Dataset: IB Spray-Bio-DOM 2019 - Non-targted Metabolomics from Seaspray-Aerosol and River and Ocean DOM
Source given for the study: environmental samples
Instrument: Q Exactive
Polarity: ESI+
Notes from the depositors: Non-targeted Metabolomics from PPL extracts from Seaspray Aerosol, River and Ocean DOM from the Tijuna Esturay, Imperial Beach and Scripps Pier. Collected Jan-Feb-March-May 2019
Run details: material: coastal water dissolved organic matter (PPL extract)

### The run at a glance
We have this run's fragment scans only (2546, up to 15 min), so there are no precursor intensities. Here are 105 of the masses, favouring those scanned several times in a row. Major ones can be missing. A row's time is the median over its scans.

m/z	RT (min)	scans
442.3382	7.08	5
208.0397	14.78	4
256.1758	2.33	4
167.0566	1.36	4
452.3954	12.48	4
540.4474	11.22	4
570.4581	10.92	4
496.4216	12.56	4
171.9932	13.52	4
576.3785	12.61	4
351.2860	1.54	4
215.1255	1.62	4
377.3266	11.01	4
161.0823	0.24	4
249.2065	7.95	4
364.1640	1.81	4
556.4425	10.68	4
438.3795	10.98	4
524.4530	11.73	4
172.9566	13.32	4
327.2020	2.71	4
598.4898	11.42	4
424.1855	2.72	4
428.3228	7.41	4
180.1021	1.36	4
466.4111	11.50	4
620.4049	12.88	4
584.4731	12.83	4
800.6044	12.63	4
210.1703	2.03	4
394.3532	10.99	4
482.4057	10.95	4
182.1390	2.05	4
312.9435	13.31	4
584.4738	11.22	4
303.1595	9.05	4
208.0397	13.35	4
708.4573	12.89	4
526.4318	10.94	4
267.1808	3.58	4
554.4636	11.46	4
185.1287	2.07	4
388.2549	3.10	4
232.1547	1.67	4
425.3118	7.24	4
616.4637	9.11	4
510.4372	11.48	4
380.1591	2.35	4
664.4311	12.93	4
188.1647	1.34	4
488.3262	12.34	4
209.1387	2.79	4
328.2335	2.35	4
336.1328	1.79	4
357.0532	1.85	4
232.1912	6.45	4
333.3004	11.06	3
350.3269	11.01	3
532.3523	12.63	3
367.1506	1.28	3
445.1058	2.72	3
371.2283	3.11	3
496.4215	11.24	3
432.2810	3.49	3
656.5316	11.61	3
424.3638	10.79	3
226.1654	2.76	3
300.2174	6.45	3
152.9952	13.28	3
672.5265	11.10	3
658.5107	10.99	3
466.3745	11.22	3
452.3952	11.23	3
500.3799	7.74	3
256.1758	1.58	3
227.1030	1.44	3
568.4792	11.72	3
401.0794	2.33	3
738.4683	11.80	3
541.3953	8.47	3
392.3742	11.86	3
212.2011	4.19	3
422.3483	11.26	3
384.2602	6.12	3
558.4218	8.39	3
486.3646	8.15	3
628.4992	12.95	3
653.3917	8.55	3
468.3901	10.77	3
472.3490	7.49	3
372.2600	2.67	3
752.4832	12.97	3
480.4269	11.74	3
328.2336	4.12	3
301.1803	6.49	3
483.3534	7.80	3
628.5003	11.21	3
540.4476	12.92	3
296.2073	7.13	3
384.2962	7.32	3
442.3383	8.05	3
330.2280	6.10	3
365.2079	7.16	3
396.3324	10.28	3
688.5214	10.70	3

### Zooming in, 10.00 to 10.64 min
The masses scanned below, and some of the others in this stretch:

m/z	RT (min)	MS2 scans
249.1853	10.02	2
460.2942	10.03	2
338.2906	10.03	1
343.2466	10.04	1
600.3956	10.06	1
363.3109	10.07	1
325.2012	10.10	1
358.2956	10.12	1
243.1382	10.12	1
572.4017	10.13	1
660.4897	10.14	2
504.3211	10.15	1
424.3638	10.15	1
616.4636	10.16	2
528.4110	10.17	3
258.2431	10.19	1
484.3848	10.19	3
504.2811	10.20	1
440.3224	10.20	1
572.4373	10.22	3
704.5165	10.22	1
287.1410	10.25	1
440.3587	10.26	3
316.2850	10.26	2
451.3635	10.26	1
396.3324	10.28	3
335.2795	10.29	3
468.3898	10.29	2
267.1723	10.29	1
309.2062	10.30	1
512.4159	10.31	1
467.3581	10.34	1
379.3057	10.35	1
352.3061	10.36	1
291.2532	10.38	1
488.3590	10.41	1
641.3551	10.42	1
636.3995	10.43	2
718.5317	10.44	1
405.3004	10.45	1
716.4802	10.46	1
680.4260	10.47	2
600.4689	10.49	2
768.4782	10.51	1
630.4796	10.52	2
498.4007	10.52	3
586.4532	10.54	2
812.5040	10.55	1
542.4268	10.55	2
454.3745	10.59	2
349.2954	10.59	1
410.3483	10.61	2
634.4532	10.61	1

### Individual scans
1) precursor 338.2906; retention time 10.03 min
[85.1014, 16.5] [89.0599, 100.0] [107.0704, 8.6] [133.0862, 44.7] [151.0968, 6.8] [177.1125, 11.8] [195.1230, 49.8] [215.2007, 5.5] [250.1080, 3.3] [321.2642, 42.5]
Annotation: Likely formula C17H36O5 ([M+NH4]+, ion C17H40NO5+). Estimated probability 0.99. Likely class: Organooxygen compounds.
Possible structures for C17H36O5 [M+NH4]+ (probability):
2-[2-[2-(2-nonoxyethoxy)ethoxy]ethoxy]ethanol, CCCCCCCCCOCCOCCOCCOCCO 0.34
2-[2-[2-[2-(7-methyloctoxy)ethoxy]ethoxy]ethoxy]ethanol, CC(C)CCCCCCOCCOCCOCCOCCO 0.06
none of these 0.60
Peak formulas, by exact mass:
85.1014 C6H13+
107.0704 C4H11O3+
151.0968 C6H15O4+
195.1230 C8H19O5+
321.2642 C17H37O5+

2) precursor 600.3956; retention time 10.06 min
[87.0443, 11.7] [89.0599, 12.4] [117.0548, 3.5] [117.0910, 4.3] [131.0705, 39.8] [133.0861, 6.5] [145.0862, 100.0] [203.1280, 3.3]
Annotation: Likely formula C28H54O12 ([M+NH4]+, ion C28H58NO12+). Estimated probability 0.84.
Peak formulas, by exact mass:
87.0443 C4H7O2+
89.0599 C4H9O2+
117.0910 C6H13O2+
131.0705 C6H11O3+
145.0862 C7H13O3+

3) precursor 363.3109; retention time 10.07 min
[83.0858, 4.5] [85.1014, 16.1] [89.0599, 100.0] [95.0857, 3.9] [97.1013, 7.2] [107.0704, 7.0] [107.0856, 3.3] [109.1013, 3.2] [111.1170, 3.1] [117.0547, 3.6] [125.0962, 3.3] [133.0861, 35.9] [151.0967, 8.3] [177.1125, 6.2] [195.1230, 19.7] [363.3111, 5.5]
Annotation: Tentatively 3,6,9,12-Tetraoxatetracosan-1-ol, CCCCCCCCCCCCOCCOCCOCCOCCO or a related isomer (C20H42O5, [M+H]+). Estimated probability 0.58. Likely class: Organooxygen compounds.
Possible structures for C20H42O5 [M+H]+ (probability):
3,6,9,12-Tetraoxatetracosan-1-ol, CCCCCCCCCCCCOCCOCCOCCOCCO 0.30
2-[2-[2-[2-(3-methylundecoxy)ethoxy]ethoxy]ethoxy]ethanol, CCCCCCCCC(C)CCOCCOCCOCCOCCO 0.03
none of these 0.67
Peak formulas, by exact mass:
83.0858 C6H11+
85.1014 C6H13+
97.1013 C7H13+
107.0704 C4H11O3+
151.0967 C6H15O4+
195.1230 C8H19O5+
363.3111 C20H43O5+ precursor

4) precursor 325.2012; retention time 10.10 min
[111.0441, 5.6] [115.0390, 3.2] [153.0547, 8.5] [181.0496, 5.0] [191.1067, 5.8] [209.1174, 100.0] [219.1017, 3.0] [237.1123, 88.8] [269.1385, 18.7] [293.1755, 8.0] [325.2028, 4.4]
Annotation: Likely formula C18H28O5 ([M+H]+, ion C18H29O5+). Estimated probability 0.84.
Peak formulas, by exact mass:
111.0441 C6H7O2+
153.0547 C8H9O3+
181.0496 C9H9O4+
191.1067 C12H15O2+
209.1174 C12H17O3+
237.1123 C13H17O4+
269.1385 C14H21O5+
293.1755 C17H25O4+
325.2028 C18H29O5+ precursor

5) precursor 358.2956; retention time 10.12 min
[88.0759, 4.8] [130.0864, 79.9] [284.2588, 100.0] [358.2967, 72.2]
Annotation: The ion is C20H40NO4+. Estimated probability 1.00.
Peak formulas, by exact mass:
88.0759 C4H10NO+
130.0864 C6H12NO2+
284.2588 C17H34NO2+
358.2967 C20H40NO4+ precursor

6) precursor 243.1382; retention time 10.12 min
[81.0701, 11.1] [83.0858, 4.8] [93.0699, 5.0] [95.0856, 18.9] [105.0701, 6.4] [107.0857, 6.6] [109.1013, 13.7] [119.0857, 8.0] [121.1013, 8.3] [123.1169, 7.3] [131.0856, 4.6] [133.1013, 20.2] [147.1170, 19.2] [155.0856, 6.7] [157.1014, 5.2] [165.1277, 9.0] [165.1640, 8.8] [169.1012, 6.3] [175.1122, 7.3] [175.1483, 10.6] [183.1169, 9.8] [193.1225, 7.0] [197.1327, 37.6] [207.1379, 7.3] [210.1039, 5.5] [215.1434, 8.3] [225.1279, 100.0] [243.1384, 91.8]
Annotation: The ion is C16H19O2+. Possibly formed in the source. Estimated probability 1.00.
Peak formulas, by exact mass:
81.0701 C6H9+
83.0858 C6H11+
93.0699 C7H9+
95.0856 C7H11+
105.0701 C8H9+
107.0857 C8H11+
109.1013 C8H13+
119.0857 C9H11+
121.1013 C9H13+
123.1169 C9H15+
131.0856 C10H11+
147.1170 C11H15+
155.0856 C12H11+
157.1014 C12H13+
169.1012 C13H13+
175.1122 C12H15O+
183.1169 C14H15+
193.1225 C12H17O2+
197.1327 C15H17+
215.1434 C15H19O+
225.1279 C16H17O+
243.1384 C16H19O2+ precursor

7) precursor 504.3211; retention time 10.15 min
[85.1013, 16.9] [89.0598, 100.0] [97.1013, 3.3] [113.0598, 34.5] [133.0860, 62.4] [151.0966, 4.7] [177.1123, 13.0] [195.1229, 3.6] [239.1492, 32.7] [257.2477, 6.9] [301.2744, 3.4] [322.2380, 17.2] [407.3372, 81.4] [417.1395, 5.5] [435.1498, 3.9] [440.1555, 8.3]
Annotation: [M+NH4]+ of C22H46O9S; probably C12-alkyl-5-ethoxy-sulfate, CCCCCCCCCCCCOCCOCCOCCOCCOCCOS(=O)(=O)O or a near isomer. Estimated probability 0.73. Likely class: Organic sulfuric acids and derivatives.
Peak formulas, by exact mass:
85.1013 C6H13+
89.0598 C4H9O2+
113.0598 C6H9O2+
151.0966 C6H15O4+
177.1123 C8H17O4+
239.1492 C10H23O6+
257.2477 C16H33O2+
322.2380 C19H32NO3+
407.3372 C22H47O6+

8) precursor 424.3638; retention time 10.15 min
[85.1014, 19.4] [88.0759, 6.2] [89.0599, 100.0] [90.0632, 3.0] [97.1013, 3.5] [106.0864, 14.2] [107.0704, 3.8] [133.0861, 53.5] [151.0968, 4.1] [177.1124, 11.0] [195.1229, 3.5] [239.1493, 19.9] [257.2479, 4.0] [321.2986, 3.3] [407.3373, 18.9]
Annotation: [M+NH4]+ of C22H46O6; probably Laureth-5, CCCCCCCCCCCCOCCOCCOCCOCCOCCO or a near isomer. Estimated probability 0.81. Likely class: Organooxygen compounds.
Peak formulas, by exact mass:
85.1014 C6H13+
151.0968 C6H15O4+
239.1493 C10H23O6+
407.3373 C22H47O6+

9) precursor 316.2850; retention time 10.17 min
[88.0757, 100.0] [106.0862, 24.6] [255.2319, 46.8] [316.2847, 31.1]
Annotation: [M+H]+ of C18H37NO3; probably N,N-bis(2-hydroxyethyl)tetradecanamide, CCCCCCCCCCCCCC(=O)N(CCO)CCO or a near isomer. Estimated probability 0.72. Likely class: Fatty Acyls.
Peak formulas, by exact mass:
88.0757 C4H10NO+
106.0862 C4H12NO2+
255.2319 C16H31O2+
316.2847 C18H38NO3+ precursor

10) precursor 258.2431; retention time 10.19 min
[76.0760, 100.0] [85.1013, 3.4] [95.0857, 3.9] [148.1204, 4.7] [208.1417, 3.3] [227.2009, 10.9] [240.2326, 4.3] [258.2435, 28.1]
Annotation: C15H31NO2, [M+H]+: Lauric isopropanolamide or an isomer (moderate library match). CCCCCCCCCCCC(=O)NCC(C)O Chain isomers are possible. (Lipids and lipid-like molecules > Fatty Acyls).
Peak formulas, by exact mass:
76.0760 C3H10NO+
85.1013 C6H13+
95.0857 C7H11+
240.2326 C15H30NO+
258.2435 C15H32NO2+ precursor

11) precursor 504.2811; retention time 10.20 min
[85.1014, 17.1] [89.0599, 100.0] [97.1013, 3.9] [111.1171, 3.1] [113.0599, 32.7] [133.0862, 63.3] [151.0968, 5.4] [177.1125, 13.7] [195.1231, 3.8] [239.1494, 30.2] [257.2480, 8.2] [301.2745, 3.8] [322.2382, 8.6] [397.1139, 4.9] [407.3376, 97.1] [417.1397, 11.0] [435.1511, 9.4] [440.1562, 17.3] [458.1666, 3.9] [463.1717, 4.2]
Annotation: Ion formula probably C24H42NO10+. Estimated probability 0.54.
Peak formulas, by exact mass:
85.1014 C6H13+
89.0599 C4H9O2+
113.0599 C6H9O2+
151.0968 C6H15O4+
177.1125 C8H17O4+
239.1494 C10H23O6+
257.2480 C16H33O2+
322.2382 C19H32NO3+

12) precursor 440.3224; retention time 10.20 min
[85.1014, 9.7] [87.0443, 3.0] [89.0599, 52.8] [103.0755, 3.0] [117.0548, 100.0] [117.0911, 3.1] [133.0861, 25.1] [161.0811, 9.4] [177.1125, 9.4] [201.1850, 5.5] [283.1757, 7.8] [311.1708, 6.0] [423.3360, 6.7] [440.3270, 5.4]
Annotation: Tentatively CCCCCCCCOCCOCCOCCOCCOCCOCC(=O)OC or a related isomer (C21H42O8, [M+NH4]+). Estimated probability 0.51. Likely class: Carboxylic acids and derivatives.
Possible structures for C21H42O8 [M+NH4]+ (probability):
CCCCCCCCOCCOCCOCCOCCOCCOCC(=O)OC 0.34
none of these 0.66
Peak formulas, by exact mass:
85.1014 C6H13+
89.0599 C4H9O2+
117.0548 C5H9O3+
161.0811 C7H13O4+
177.1125 C8H17O4+
201.1850 C12H25O2+
283.1757 C12H27O7+
311.1708 C13H27O8+
440.3270 C21H46NO8+ precursor

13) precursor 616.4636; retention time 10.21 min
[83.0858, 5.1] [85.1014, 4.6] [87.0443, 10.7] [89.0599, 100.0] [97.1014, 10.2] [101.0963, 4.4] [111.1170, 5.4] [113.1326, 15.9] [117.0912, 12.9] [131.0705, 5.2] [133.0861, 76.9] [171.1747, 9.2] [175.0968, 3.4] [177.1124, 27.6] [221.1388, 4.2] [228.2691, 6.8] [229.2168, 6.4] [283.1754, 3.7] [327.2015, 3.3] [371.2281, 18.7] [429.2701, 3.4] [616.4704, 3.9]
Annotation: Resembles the [M+NH4]+ spectrum of Polidocanol (CCCCCCCCCCCCOCCOCCOCCOCCOCCOCCOCCOCCOCCO, m/z 600.4681); the precursor differs by +O. Likely C30H62O11, observed as [M+NH4]+. The link is tentative.
Peak formulas, by exact mass:
83.0858 C6H11+
85.1014 C6H13+
87.0443 C4H7O2+
89.0599 C4H9O2+
97.1014 C7H13+
101.0963 C6H13O+
111.1170 C8H15+
113.1326 C8H17+
117.0912 C6H13O2+
131.0705 C6H11O3+
175.0968 C8H15O4+
177.1124 C8H17O4+
221.1388 C10H21O5+
229.2168 C14H29O2+
283.1754 C12H27O7+
327.2015 C14H31O8+
371.2281 C16H35O9+
616.4704 C30H66NO11+ precursor

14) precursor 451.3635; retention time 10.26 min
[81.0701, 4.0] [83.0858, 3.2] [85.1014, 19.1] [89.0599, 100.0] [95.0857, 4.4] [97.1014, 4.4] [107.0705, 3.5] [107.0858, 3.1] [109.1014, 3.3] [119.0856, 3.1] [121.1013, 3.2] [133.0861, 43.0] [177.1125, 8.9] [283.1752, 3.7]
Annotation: The ion is C24H51O7+. Estimated probability 1.00. Likely class: Organooxygen compounds.
Peak formulas, by exact mass:
81.0701 C6H9+
85.1014 C6H13+
95.0857 C7H11+
97.1014 C7H13+

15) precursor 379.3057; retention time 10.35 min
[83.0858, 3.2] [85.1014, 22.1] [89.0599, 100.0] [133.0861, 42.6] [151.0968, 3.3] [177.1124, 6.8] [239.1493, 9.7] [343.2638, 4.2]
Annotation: The ion is C20H43O6+. Estimated probability 1.00. Likely class: Organooxygen compounds.
Peak formulas, by exact mass:
85.1014 C6H13+
89.0599 C4H9O2+
177.1124 C8H17O4+
239.1493 C10H23O6+

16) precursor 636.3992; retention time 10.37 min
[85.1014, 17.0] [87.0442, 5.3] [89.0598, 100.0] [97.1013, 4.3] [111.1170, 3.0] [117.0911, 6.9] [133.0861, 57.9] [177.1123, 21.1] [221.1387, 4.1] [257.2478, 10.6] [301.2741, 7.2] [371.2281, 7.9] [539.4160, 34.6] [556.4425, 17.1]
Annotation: [M+NH4]+ of C28H58O12S; probably CCCCCCCCCCCCOCCOCCOCCOCCOCCOCCOCCOCCOS(=O)(=O)O or a near isomer. Estimated probability 0.72. Likely class: Organic sulfuric acids and derivatives.
Peak formulas, by exact mass:
85.1014 C6H13+
87.0442 C4H7O2+
89.0598 C4H9O2+
97.1013 C7H13+
117.0911 C6H13O2+
177.1123 C8H17O4+
221.1387 C10H21O5+
257.2478 C16H33O2+
301.2741 C18H37O3+
371.2281 C16H35O9+
539.4160 C28H59O9+

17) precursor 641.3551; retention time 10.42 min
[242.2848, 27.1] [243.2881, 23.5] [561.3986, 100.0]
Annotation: Comes out with scan 16, and the two masses fit one molecule, C28H58O12S, as [M+NH4]+ there and [M+Na]+ here. Tentatively CCCCCCCCCCCCOCCOCCOCCOCCOCCOCCOCCOCCOS(=O)(=O)O or a related isomer (C28H58O12S, [M+Na]+). Estimated probability 0.67. Likely class: Organic sulfuric acids and derivatives. This ion alone may not settle the call.
Peak formulas, by exact mass:
561.3986 C28H58NaO9+

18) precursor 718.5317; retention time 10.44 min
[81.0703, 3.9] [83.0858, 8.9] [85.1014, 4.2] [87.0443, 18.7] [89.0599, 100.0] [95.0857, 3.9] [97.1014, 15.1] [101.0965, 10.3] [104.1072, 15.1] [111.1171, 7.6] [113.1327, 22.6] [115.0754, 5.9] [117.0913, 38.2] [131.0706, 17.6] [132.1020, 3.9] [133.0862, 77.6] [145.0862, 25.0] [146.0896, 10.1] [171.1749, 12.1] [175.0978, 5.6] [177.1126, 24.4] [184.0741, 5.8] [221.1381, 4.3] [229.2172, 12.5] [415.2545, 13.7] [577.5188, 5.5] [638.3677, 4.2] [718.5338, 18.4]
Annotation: The ion is C35H76NO13+. Estimated probability 0.96. Likely class: Organooxygen compounds.
Peak formulas, by exact mass:
83.0858 C6H11+
85.1014 C6H13+
87.0443 C4H7O2+
89.0599 C4H9O2+
97.1014 C7H13+
101.0965 C6H13O+
111.1171 C8H15+
113.1327 C8H17+
115.0754 C6H11O2+
117.0913 C6H13O2+
131.0706 C6H11O3+
145.0862 C7H13O3+
171.1749 C11H23O+
175.0978 C8H15O4+
177.1126 C8H17O4+
221.1381 C10H21O5+
229.2172 C14H29O2+
415.2545 C18H39O10+
718.5338 C35H76NO13+ precursor

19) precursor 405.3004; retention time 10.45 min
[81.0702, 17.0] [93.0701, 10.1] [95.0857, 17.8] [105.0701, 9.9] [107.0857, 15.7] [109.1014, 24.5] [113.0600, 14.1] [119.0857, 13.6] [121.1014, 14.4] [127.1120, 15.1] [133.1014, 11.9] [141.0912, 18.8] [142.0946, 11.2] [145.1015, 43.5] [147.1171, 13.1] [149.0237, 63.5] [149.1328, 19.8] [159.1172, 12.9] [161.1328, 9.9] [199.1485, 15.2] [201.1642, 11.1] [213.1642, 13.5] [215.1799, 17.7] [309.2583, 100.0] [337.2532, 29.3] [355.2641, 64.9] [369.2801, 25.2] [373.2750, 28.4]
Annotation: Level 2: methyl (3alpha)-3-hydroxy-12-oxocholan-24-oate | C25H40O4 | [M+H]+ | COC(=O)CCC(C)C1CCC2C3CCC4CC(O)CCC4(C)C3CC(=O)C12C. Compound class: Lipids and lipid-like molecules > Steroids and steroid derivatives.
Peak formulas, by exact mass:
81.0702 C6H9+
93.0701 C7H9+
95.0857 C7H11+
105.0701 C8H9+
107.0857 C8H11+
109.1014 C8H13+
113.0600 C6H9O2+
119.0857 C9H11+
121.1014 C9H13+
145.1015 C11H13+
147.1171 C11H15+
149.1328 C11H17+
159.1172 C12H15+
161.1328 C12H17+
199.1485 C15H19+
201.1642 C15H21+
213.1642 C16H21+
215.1799 C16H23+
309.2583 C23H33+
337.2532 C24H33O+
355.2641 C24H35O2+
369.2801 C25H37O2+
373.2750 C24H37O3+

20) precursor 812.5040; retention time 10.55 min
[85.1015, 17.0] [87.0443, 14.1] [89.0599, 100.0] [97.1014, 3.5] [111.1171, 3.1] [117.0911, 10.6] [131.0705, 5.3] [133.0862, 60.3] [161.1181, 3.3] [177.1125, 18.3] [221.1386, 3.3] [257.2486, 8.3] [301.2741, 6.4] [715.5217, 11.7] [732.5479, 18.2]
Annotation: Tentatively CCCCCCCCCCCCOCCOCCOCCOCCOCCOCCOCCOCCOCCOCCOCCOCCOS(=O)(=O)O or a related isomer (C36H74O16S, [M+NH4]+). Estimated probability 0.54.
Peak formulas, by exact mass:
85.1015 C6H13+
87.0443 C4H7O2+
89.0599 C4H9O2+
117.0911 C6H13O2+
131.0705 C6H11O3+
177.1125 C8H17O4+
257.2486 C16H33O2+
301.2741 C18H37O3+
715.5217 C36H75O13+

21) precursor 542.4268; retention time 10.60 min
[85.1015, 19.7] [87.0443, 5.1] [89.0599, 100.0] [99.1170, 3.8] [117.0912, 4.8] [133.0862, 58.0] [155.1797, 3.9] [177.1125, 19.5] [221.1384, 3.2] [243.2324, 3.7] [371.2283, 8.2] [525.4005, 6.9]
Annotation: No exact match. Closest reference: Polidocanol, CCCCCCCCCCCCOCCOCCOCCOCCOCCOCCOCCOCCOCCO ([M+NH4]+ 600.4681), shifted by -58.0419 (-C3H6O). Formula C27H56O9, [M+NH4]+. Treat the relationship as a lead only.
Peak formulas, by exact mass:
85.1015 C6H13+
87.0443 C4H7O2+
89.0599 C4H9O2+
99.1170 C7H15+
117.0912 C6H13O2+
155.1797 C11H23+
177.1125 C8H17O4+
221.1384 C10H21O5+
243.2324 C15H31O2+
371.2283 C16H35O9+
525.4005 C27H57O9+

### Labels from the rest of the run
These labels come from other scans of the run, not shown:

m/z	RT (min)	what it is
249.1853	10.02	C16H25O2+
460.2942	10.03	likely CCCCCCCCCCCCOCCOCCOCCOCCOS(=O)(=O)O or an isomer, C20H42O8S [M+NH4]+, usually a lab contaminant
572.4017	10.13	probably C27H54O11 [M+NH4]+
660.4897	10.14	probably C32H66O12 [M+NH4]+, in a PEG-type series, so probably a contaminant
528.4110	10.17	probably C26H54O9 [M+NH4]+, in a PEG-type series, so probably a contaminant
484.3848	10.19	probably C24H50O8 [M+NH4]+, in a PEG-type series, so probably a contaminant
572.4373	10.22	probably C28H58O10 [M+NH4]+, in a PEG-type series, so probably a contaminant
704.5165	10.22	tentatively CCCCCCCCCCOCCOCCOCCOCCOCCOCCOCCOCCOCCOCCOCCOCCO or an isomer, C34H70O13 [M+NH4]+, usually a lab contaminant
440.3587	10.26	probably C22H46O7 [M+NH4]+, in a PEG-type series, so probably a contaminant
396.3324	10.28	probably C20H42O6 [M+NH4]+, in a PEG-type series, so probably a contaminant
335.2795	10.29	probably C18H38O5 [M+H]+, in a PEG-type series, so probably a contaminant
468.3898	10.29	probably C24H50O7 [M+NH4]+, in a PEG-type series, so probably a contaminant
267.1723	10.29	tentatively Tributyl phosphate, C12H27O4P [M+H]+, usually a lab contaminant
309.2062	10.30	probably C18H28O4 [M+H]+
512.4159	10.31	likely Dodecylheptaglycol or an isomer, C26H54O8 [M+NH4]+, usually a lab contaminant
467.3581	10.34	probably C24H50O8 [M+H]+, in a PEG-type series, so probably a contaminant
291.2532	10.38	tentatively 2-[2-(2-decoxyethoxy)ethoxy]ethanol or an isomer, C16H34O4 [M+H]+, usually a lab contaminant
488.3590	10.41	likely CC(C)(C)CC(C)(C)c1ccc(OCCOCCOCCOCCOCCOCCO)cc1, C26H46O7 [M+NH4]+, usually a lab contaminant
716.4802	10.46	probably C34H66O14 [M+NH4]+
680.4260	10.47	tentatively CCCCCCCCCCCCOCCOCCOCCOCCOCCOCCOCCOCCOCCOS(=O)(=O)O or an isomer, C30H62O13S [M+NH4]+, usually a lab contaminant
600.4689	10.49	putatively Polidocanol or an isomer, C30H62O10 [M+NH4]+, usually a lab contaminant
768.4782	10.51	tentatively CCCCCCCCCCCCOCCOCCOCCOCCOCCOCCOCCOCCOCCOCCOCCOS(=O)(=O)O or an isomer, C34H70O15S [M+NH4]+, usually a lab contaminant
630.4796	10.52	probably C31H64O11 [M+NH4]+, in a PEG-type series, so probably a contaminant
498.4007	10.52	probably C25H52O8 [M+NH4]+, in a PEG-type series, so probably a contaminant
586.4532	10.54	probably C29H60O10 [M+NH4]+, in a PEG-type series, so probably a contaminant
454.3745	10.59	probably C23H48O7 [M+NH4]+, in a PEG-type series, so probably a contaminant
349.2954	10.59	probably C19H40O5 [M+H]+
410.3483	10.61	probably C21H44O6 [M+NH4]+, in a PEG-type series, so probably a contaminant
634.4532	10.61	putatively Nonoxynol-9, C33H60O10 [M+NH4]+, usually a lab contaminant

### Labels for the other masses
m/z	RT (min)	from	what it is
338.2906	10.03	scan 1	probably C17H36O5 [M+NH4]+, in a PEG-type series, so probably a contaminant
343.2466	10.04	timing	probably [M+Na]+ of the molecule that gives 338.2906 (C17H36O5), in a PEG-type series, so probably a contaminant
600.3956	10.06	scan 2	probably C28H54O12 [M+NH4]+
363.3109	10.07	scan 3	tentatively 3,6,9,12-Tetraoxatetracosan-1-ol or an isomer, C20H42O5 [M+H]+, usually a lab contaminant
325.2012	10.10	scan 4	probably C18H28O5 [M+H]+
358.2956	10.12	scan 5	C20H40NO4+
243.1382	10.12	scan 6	C16H19O2+
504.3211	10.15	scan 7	likely C12-alkyl-5-ethoxy-sulfate or an isomer, C22H46O9S [M+NH4]+, usually a lab contaminant
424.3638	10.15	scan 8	likely Laureth-5 or an isomer, C22H46O6 [M+NH4]+, usually a lab contaminant
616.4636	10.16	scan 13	probably C30H62O11 [M+NH4]+, in a PEG-type series, so probably a contaminant
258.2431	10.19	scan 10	tentatively Lauric isopropanolamide or an isomer, C15H31NO2 [M+H]+
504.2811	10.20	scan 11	tentatively C24H42NO10+
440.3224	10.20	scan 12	tentatively CCCCCCCCOCCOCCOCCOCCOCCOCC(=O)OC or an isomer, C21H42O8 [M+NH4]+, usually a lab contaminant
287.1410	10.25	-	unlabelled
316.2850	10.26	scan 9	likely N,N-bis(2-hydroxyethyl)tetradecanamide or an isomer, C18H37NO3 [M+H]+, usually a lab contaminant
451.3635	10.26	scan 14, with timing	probably [M+H]+ of the molecule that gives 468.3898 (C24H50O7), in a PEG-type series, so probably a contaminant
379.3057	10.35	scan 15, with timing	probably [M+H]+ of the molecule that gives 396.3324 (C20H42O6), in a PEG-type series, so probably a contaminant
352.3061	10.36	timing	probably [M+NH4]+ of the molecule that gives 335.2795 (C18H38O5), in a PEG-type series, so probably a contaminant
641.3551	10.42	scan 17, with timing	probably [M+Na]+ of the molecule that gives 636.3995 (C28H58O12S), usually a lab contaminant
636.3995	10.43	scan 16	likely CCCCCCCCCCCCOCCOCCOCCOCCOCCOCCOCCOCCOS(=O)(=O)O or an isomer, C28H58O12S [M+NH4]+, usually a lab contaminant
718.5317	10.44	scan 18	C35H76NO13+, in a PEG-type series, so probably a contaminant
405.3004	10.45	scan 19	putatively methyl (3alpha)-3-hydroxy-12-oxocholan-24-oate, C25H40O4 [M+H]+
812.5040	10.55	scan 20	tentatively CCCCCCCCCCCCOCCOCCOCCOCCOCCOCCOCCOCCOCCOCCOCCOCCOS(=O)(=O)O or an isomer, C36H74O16S [M+NH4]+, usually a lab contaminant
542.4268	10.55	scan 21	probably C27H56O9 [M+NH4]+, in a PEG-type series, so probably a contaminant

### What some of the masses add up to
- At 10.03 min, 2 masses probably come from one molecule, C17H36O5, in a PEG-type series, so probably a contaminant: 338.2906 [M+NH4]+ and 343.2466 [M+Na]+.
- At 10.28 min, 2 masses probably come from one molecule, C20H42O6, in a PEG-type series, so probably a contaminant: 396.3324 [M+NH4]+ and 379.3057 [M+H]+.
- At 10.29 min, 2 masses probably come from one molecule, C18H38O5, in a PEG-type series, so probably a contaminant: 335.2795 [M+H]+ and 352.3061 [M+NH4]+.
- At 10.29 min, 2 masses probably come from one molecule, C24H50O7, in a PEG-type series, so probably a contaminant: 468.3898 [M+NH4]+ and 451.3635 [M+H]+.
- At 10.43 min, 2 masses probably come from one molecule, likely CCCCCCCCCCCCOCCOCCOCCOCCOCCOCCOCCOCCOS(=O)(=O)O or an isomer (C28H58O12S), usually a lab contaminant: 636.3995 [M+NH4]+ and 641.3551 [M+Na]+.